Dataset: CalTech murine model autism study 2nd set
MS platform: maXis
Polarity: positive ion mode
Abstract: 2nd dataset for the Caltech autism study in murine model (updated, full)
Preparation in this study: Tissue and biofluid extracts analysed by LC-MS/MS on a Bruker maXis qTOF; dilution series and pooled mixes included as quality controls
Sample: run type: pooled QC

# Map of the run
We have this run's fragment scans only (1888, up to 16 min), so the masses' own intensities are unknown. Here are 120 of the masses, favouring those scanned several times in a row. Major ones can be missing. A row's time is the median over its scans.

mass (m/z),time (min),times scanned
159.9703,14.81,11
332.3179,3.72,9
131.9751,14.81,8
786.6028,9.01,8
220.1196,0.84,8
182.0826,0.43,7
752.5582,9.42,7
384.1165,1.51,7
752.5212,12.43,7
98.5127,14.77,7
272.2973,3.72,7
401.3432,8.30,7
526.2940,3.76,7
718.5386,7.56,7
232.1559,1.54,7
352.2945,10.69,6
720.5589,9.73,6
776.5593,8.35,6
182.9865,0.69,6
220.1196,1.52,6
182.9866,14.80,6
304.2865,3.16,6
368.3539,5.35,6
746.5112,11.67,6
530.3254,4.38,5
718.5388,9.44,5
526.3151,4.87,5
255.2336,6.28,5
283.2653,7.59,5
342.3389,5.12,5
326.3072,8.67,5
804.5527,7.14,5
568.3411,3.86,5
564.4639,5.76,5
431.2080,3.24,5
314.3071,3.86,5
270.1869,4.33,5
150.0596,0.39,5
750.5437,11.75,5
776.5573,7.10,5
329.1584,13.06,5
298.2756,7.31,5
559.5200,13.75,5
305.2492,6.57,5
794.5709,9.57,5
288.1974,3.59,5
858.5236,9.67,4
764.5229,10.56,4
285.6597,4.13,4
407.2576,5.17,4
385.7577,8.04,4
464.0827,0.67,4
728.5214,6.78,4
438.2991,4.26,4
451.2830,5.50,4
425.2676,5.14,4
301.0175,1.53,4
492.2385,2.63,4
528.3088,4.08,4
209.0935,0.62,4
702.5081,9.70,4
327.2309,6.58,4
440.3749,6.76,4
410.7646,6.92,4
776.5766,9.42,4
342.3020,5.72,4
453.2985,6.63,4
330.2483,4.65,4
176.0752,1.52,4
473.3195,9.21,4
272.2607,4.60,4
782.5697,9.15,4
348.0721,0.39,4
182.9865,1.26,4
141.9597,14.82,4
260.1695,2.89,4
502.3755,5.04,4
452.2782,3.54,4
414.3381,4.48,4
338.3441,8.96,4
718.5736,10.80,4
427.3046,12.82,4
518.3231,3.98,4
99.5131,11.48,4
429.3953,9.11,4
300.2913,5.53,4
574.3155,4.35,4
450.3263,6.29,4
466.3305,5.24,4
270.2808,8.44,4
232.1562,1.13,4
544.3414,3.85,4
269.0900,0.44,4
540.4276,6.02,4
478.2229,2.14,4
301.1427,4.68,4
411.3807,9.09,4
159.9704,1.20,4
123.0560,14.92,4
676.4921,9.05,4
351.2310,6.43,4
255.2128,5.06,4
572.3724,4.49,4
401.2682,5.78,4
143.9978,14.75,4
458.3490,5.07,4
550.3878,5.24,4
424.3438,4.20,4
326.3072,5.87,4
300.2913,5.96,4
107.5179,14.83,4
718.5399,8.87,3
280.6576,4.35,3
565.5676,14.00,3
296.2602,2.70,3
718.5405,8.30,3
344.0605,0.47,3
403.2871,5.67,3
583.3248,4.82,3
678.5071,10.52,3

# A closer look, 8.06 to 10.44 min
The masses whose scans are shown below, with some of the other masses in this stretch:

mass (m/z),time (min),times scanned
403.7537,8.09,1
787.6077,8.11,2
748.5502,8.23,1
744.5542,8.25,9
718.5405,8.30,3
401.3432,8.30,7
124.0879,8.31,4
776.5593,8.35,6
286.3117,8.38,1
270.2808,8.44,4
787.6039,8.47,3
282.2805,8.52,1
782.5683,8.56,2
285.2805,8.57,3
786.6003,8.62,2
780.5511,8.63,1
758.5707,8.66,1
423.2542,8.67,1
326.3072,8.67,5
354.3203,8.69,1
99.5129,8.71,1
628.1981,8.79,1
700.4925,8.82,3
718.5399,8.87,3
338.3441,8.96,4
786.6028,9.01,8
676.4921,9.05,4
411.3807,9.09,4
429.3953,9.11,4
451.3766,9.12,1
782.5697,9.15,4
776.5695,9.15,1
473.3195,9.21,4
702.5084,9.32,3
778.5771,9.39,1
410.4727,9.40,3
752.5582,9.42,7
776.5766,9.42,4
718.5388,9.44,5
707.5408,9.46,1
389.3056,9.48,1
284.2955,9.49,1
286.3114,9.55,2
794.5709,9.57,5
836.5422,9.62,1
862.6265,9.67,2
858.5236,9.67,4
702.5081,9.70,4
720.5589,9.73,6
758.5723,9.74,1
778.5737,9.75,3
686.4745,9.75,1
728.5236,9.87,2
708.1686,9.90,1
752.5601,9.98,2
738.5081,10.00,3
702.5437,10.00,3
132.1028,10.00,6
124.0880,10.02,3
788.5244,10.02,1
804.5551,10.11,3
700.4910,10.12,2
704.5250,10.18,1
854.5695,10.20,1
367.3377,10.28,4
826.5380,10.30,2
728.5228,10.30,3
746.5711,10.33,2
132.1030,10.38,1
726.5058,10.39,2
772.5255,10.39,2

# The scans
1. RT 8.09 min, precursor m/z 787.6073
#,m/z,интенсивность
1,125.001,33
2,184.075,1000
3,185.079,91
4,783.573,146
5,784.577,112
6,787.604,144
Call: Ion formula probably C44H85NO8P+. Confidence 0.89. Likely class: Glycerophospholipids. What was isolated is the M+1 isotope of that ion.

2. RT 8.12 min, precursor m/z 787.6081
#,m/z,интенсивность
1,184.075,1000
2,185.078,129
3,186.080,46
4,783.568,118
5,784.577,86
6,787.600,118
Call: Ion formula probably C44H85NO8P+. Confidence 0.89. Likely class: Glycerophospholipids. What was isolated is the M+1 isotope of that ion.

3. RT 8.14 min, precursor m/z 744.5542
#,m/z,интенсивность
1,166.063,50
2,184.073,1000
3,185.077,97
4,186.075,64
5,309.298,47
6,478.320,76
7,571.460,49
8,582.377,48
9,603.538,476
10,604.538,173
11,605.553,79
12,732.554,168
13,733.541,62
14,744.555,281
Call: Ion formula C41H79NO8P+; adduct and structure open. Confidence 0.98. Likely class: Glycerophospholipids.
Peak assignments: 744.555 C41H79NO8P+ precursor; 605.553 C39H73O4+ (loss of C2H6NO4P); 603.538 C39H71O4+ (loss of C2H8NO4P); 184.073 C5H15NO4P+; 166.063 C5H13NO3P+

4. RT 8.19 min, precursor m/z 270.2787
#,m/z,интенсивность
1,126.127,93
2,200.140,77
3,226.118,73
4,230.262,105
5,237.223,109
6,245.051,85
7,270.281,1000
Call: Ion formula probably C17H36NO+. This scan alone may not settle the call.

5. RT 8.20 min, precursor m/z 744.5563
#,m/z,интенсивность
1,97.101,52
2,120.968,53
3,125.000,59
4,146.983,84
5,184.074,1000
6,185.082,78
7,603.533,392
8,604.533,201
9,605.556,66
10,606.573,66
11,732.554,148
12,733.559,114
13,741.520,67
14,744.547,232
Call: Ion formula C41H79NO8P+; adduct and structure open. Confidence 0.93. Likely class: Glycerophospholipids.
Peak assignments: 605.556 C39H73O4+ (loss of C2H6NO4P); 604.533 C38H70NO4+ (loss of C3H9O4P); 185.082 C9H13O4+; 184.074 C5H15NO4P+; 125.000 C2H6O4P+; 120.968 C2H2O4P+; 97.101 C7H13+

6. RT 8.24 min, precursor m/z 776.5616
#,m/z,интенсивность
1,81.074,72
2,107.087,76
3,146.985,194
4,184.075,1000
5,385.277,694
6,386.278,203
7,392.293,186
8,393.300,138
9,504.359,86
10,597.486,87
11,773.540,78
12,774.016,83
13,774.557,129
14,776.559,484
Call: Ion formula C45H79NO7P+; adduct and structure open. Confidence 1.00. Likely class: Glycerophospholipids.
Peak assignments: 776.559 C45H79NO7P+ precursor; 504.359 C30H51NO3P+; 393.300 C24H41O4+; 146.985 C4H4O4P+; 107.087 C8H11+

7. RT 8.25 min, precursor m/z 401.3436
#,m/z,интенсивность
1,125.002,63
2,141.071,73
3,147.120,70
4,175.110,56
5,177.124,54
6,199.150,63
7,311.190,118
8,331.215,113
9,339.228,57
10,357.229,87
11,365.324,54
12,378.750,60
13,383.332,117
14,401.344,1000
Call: Ion formula probably C27H45O2+.

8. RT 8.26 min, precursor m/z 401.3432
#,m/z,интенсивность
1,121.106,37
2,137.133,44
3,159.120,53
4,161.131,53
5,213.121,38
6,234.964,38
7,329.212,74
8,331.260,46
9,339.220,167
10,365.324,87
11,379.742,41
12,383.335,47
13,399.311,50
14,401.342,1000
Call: Ion formula probably C27H45O2+.

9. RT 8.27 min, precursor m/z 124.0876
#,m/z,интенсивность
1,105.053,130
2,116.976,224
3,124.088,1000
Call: Ion formula probably C6H10N3+. This scan alone may not settle the call.

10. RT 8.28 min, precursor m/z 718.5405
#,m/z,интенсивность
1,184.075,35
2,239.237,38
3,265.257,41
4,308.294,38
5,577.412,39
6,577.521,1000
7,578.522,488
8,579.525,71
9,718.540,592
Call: phosphatidylethanolamine; PE 34:1; C39H76NO8P; [M+H]+.
Peak assignments: 718.540 C39H77NO8P+ precursor; 577.521 C37H69O4+ (loss of C2H8NO4P); 265.257 C18H33O+

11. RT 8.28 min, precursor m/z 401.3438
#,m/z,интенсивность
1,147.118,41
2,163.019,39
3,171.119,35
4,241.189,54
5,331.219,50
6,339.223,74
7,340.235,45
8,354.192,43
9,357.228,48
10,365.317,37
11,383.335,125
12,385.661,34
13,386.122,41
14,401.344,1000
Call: Ion formula probably C27H45O2+.

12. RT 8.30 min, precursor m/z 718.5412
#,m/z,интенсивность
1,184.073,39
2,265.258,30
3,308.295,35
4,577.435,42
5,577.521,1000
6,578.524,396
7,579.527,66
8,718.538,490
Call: Lipid: PE 34:1 (C39H76NO8P, [M+H]+).
Peak assignments: 718.538 C39H77NO8P+ precursor; 577.521 C37H69O4+ (loss of C2H8NO4P)

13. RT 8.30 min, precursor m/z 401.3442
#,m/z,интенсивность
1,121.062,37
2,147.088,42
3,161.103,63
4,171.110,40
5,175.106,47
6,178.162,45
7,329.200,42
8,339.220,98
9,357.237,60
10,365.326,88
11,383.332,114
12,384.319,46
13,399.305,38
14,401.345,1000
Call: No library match. Formula: undetermined. Neutral losses: NH3 to 384.319, H2O to 383.332, 2 H2O to 365.326.

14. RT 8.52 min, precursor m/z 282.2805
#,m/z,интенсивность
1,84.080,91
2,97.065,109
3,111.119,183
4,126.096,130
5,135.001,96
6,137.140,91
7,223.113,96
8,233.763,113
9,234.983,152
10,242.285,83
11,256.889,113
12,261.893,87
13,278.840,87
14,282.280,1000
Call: Ion formula probably C18H36NO+.

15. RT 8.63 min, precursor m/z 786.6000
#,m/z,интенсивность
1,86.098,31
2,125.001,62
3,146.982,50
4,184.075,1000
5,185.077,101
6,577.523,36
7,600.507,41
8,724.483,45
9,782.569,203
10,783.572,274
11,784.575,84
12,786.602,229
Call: Ion formula C44H85NO8P+; adduct and structure open. Confidence 0.96. Likely class: Glycerophospholipids. This scan alone may not settle the call.
Peak assignments: 786.602 C44H85NO8P+ precursor; 125.001 C2H6O4P+

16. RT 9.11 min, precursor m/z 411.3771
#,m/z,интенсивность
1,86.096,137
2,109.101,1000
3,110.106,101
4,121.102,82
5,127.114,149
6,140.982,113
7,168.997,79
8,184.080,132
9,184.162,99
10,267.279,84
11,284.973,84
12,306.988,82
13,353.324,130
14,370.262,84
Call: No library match. Tentative formulas, best first: C28H47N2+, score 0.08. Low-mass fragments fit 121.102 C9H13+, 86.096 C5H12N+.

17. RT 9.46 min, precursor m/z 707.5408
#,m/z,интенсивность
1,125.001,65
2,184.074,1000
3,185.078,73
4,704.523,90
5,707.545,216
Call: Likely the lipid PC 30:0 (C38H76NO8P, [M+H]+). What was isolated is the M+1 isotope of that ion. Confidence 0.83.

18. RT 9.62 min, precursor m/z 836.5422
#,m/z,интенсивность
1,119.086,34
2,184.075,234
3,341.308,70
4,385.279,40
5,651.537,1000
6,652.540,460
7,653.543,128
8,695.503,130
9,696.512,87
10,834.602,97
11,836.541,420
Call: phosphatidylserine; PS 40:6; C46H78NO10P; [M+H]+. Only the total of carbons and double bonds is known.
Peak assignments: 836.541 C46H79NO10P+ precursor; 695.503 C40H72O7P+ (loss of C6H7NO3); 341.308 C21H41O3+

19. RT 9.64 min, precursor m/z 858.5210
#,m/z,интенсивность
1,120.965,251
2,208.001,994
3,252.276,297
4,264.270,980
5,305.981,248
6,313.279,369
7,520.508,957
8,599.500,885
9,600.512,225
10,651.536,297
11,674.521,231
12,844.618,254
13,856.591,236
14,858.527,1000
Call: Comes out with scan 18, and the two masses fit one molecule, C46H78NO10P, as [M+H]+ there and [M+Na]+ here. So this ion is probably C46H78NNaO10P+.

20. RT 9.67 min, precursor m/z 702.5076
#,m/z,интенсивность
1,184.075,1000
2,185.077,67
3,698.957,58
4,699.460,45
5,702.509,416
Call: [M+H]+ of PC 30:2, C38H72NO8P (rule-based lipid annotation). Only the total of carbons and double bonds is known.
Peak assignments: 702.509 C38H73NO8P+ precursor; 184.075 C5H15NO4P+

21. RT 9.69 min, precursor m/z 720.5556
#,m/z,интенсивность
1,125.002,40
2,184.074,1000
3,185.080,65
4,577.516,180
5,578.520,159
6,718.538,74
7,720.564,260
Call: Lipid: PC 31:0 (C39H78NO8P, [M+H]+). Only the total of carbons and double bonds is known.
Peak assignments: 720.564 C39H79NO8P+ precursor; 578.520 C36H68NO4+; 185.080 C9H13O4+; 184.074 C5H15NO4P+

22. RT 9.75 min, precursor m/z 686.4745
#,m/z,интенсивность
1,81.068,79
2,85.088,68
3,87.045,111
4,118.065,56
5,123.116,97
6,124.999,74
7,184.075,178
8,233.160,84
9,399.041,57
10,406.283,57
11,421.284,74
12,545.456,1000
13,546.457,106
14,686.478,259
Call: Ion formula probably C37H69NO8P+. Confidence 0.82. Likely class: Glycerophospholipids.
Peak assignments: 686.478 C37H69NO8P+ precursor; 545.456 C35H61O4+ (loss of C2H8NO4P); 124.999 C2H6O4P+; 123.116 C9H15+; 118.065 C8H8N+; 87.045 C4H7O2+

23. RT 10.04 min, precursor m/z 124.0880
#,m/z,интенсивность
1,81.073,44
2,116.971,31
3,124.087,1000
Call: Ion formula probably C6H10N3+. This scan alone may not settle the call.

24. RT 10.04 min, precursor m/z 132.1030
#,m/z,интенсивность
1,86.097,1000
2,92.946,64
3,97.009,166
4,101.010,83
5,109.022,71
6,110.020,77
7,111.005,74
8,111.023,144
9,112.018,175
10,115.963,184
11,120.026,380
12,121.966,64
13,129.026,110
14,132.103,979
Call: [M+H]+ of C6H13NO2; a weak lead is Leucine, CC(C)CC(N)C(=O)O or something close to it.

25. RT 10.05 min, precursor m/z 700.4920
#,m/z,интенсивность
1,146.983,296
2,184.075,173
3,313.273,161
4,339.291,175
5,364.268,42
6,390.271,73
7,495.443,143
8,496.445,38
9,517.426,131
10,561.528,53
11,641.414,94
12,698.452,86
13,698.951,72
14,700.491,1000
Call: Likely the lipid PC 28:0 (C36H72NO8P, [M+Na]+). This scan alone may not settle the call. Confidence 0.81.
Peak assignments: 700.491 C36H72NNaO8P+ precursor; 641.414 C33H63NaO8P+ (loss of C3H9N); 561.528 C35H70NaO3+ (loss of CH2NO5P); 313.273 C19H37O3+

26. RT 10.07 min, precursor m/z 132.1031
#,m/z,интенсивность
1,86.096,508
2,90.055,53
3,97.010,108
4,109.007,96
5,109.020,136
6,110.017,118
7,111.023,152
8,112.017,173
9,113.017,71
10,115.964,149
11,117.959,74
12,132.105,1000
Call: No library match. Formula: undetermined. Neutral losses: C3H6 to 90.055. Low-mass fragments fit 90.055 C3H8NO2+, 86.096 C5H12N+.

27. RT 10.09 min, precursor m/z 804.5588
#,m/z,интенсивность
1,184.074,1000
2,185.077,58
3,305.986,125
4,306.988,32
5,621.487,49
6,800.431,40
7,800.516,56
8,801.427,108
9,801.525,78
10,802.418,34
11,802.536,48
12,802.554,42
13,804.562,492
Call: C46H79NO8P+; most likely C46H78NO8P as [M+H]+. No structure assigned. Confidence 0.95. Likely class: Glycerophospholipids.
Peak assignments: 804.562 C46H79NO8P+ precursor; 184.074 C5H15NO4P+

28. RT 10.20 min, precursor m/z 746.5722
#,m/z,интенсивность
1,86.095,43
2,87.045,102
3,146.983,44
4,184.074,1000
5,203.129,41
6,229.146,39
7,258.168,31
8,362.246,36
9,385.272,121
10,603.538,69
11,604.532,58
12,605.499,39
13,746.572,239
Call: C41H81NO8P+; most likely C41H80NO8P as [M+H]+. No structure assigned. Confidence 0.87. Likely class: Glycerophospholipids.
Peak assignments: 746.572 C41H81NO8P+ precursor; 603.538 C39H71O4+; 203.129 C10H19O4+; 184.074 C5H15NO4P+; 87.045 C4H7O2+; 86.095 C5H12N+

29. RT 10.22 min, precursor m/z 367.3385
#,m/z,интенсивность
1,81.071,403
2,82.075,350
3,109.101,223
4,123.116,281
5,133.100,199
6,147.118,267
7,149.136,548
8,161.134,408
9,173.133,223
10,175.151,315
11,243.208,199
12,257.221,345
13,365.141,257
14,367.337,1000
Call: Ion formula probably C27H43+. This scan alone may not settle the call.

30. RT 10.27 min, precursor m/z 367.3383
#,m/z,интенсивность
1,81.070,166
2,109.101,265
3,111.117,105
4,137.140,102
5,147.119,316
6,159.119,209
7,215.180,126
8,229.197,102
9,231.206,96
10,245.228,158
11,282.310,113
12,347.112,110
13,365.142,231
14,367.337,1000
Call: Ion formula probably C27H43+. This scan alone may not settle the call.

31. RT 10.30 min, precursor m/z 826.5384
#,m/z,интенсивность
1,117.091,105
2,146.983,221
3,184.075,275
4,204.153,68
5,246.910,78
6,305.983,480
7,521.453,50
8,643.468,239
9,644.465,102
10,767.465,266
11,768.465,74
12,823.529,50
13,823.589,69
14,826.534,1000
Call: Ion formula probably C46H78NNaO8P+. Confidence 0.58.
Peak assignments: 826.534 C46H78NNaO8P+ precursor; 768.465 C42H68NNaO8P+ (loss of C4H10); 767.465 C43H69NaO8P+ (loss of C3H9N); 117.091 C6H13O2+

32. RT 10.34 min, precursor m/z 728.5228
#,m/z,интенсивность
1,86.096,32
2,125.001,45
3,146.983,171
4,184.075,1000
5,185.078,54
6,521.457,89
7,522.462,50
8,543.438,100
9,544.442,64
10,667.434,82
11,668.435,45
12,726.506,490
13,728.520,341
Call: C40H75NO8P+; most likely C40H74NO8P as [M+H]+. No structure assigned. Confidence 0.84. Likely class: Glycerophospholipids.
Peak assignments: 728.520 C40H75NO8P+ precursor; 544.442 C34H58NO4+; 543.438 C35H59O4+; 522.462 C29H65NO4P+; 125.001 C2H6O4P+

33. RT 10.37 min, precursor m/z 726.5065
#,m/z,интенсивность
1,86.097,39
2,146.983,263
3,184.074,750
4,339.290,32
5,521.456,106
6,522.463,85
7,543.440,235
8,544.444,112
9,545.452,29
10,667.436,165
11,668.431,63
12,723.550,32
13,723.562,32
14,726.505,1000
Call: Tentatively the lipid PC 32:4 (C40H72NO8P, [M+H]+). This scan alone may not settle the call. Confidence 0.66.
Peak assignments: 726.505 C40H73NO8P+ precursor; 668.431 C36H63NO8P+ (loss of C4H10); 667.436 C37H64O8P+ (loss of C3H9N); 522.463 C29H65NO4P+; 339.290 C21H39O3+; 184.074 C5H15NO4P+; 86.097 C5H12N+

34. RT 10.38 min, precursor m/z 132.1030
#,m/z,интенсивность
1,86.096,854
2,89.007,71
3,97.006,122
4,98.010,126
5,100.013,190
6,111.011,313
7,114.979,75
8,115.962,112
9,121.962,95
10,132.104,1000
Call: [M+H]+ of C6H13NO2; a weak lead is Leucine, CC(C)CC(N)C(=O)O or something close to it.

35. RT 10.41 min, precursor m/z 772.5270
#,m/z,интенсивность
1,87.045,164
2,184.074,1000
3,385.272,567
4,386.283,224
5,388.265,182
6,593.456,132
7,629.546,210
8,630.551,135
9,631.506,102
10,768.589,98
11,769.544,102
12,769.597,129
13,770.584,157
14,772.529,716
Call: Ion formula probably C45H75NO7P+. Confidence 0.88. Likely class: Glycerophospholipids. This scan alone may not settle the call.
Peak assignments: 772.529 C45H75NO7P+ precursor; 630.551 C40H72NO4+ (loss of C5H3O3P); 184.074 C5H15NO4P+; 87.045 C4H7O2+

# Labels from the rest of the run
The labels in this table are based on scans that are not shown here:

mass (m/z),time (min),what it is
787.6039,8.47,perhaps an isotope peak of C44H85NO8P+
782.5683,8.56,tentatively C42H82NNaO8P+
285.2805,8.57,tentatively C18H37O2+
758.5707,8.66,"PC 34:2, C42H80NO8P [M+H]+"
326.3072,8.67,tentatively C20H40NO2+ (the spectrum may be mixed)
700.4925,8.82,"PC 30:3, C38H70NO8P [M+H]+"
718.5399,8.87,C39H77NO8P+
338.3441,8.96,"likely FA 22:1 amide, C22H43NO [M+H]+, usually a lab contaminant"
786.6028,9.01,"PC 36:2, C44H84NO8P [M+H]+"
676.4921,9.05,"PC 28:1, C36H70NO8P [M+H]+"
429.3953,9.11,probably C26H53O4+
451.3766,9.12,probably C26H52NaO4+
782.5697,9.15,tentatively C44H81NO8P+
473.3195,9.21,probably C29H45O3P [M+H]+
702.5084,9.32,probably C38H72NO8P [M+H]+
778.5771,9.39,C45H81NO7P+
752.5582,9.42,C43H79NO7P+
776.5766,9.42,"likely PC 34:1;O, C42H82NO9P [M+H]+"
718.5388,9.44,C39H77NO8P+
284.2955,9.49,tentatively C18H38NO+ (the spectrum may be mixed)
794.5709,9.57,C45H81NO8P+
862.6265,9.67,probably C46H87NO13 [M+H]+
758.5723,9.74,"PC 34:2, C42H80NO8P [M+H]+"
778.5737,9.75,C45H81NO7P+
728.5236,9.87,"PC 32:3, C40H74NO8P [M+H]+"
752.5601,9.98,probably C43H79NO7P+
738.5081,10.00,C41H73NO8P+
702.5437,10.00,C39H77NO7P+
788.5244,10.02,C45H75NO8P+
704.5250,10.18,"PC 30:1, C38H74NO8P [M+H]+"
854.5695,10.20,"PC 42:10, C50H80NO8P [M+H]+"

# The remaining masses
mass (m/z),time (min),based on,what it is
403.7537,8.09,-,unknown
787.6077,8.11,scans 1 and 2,perhaps an isotope peak of C44H85NO8P+
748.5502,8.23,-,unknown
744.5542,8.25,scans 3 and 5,C41H79NO8P+
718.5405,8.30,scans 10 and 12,"PE 34:1, C39H76NO8P [M+H]+"
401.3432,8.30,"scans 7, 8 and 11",tentatively C27H45O2+
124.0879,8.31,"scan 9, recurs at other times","tentatively C6H10N3+ (perhaps background, or a peak's tail)"
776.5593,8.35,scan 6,C45H79NO7P+
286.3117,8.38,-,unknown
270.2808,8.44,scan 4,tentatively C17H36NO+
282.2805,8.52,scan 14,tentatively C18H36NO+
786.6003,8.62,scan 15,probably C44H85NO8P+
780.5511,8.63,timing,probably [M+Na]+ of the molecule that gives 758.5707 (PC 34:2)
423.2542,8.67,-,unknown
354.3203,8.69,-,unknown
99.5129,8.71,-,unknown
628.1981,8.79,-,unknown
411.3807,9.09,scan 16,unknown
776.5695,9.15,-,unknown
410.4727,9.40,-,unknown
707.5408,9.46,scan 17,perhaps an isotope peak of C38H77NO8P+
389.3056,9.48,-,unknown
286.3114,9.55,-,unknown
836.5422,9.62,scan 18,"PS 40:6, C46H78NO10P [M+H]+"
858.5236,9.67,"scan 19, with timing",probably [M+Na]+ of the molecule that gives 836.5422 (PS 40:6)
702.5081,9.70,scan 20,"PC 30:2, C38H72NO8P [M+H]+"
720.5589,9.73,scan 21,"PC 31:0, C39H78NO8P [M+H]+"
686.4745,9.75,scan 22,tentatively C37H69NO8P+
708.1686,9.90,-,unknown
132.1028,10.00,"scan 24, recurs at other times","tentatively Leucine or an isomer, C6H13NO2 [M+H]+ (perhaps background, or a peak's tail)"
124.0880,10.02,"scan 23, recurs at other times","tentatively C6H10N3+ (perhaps background, or a peak's tail)"
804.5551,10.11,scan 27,probably C46H78NO8P [M+H]+
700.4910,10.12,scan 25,"likely PC 28:0, C36H72NO8P [M+Na]+"
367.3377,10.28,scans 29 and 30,tentatively C27H43+
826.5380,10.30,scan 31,tentatively C46H78NNaO8P+
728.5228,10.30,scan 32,probably C40H74NO8P [M+H]+
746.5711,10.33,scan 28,probably C41H80NO8P [M+H]+
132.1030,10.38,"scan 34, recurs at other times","tentatively Leucine or an isomer, C6H13NO2 [M+H]+ (perhaps background, or a peak's tail)"
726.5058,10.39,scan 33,"tentatively PC 32:4, C40H72NO8P [M+H]+"
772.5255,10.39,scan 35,tentatively C45H75NO7P+

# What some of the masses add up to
- At 8.66 min, 2 masses probably come from one molecule, PC 34:2 (C42H80NO8P): 758.5707 [M+H]+ and 780.5511 [M+Na]+.
- At 9.62 min, 2 masses probably come from one molecule, PS 40:6 (C46H78NO10P): 836.5422 [M+H]+ and 858.5236 [M+Na]+.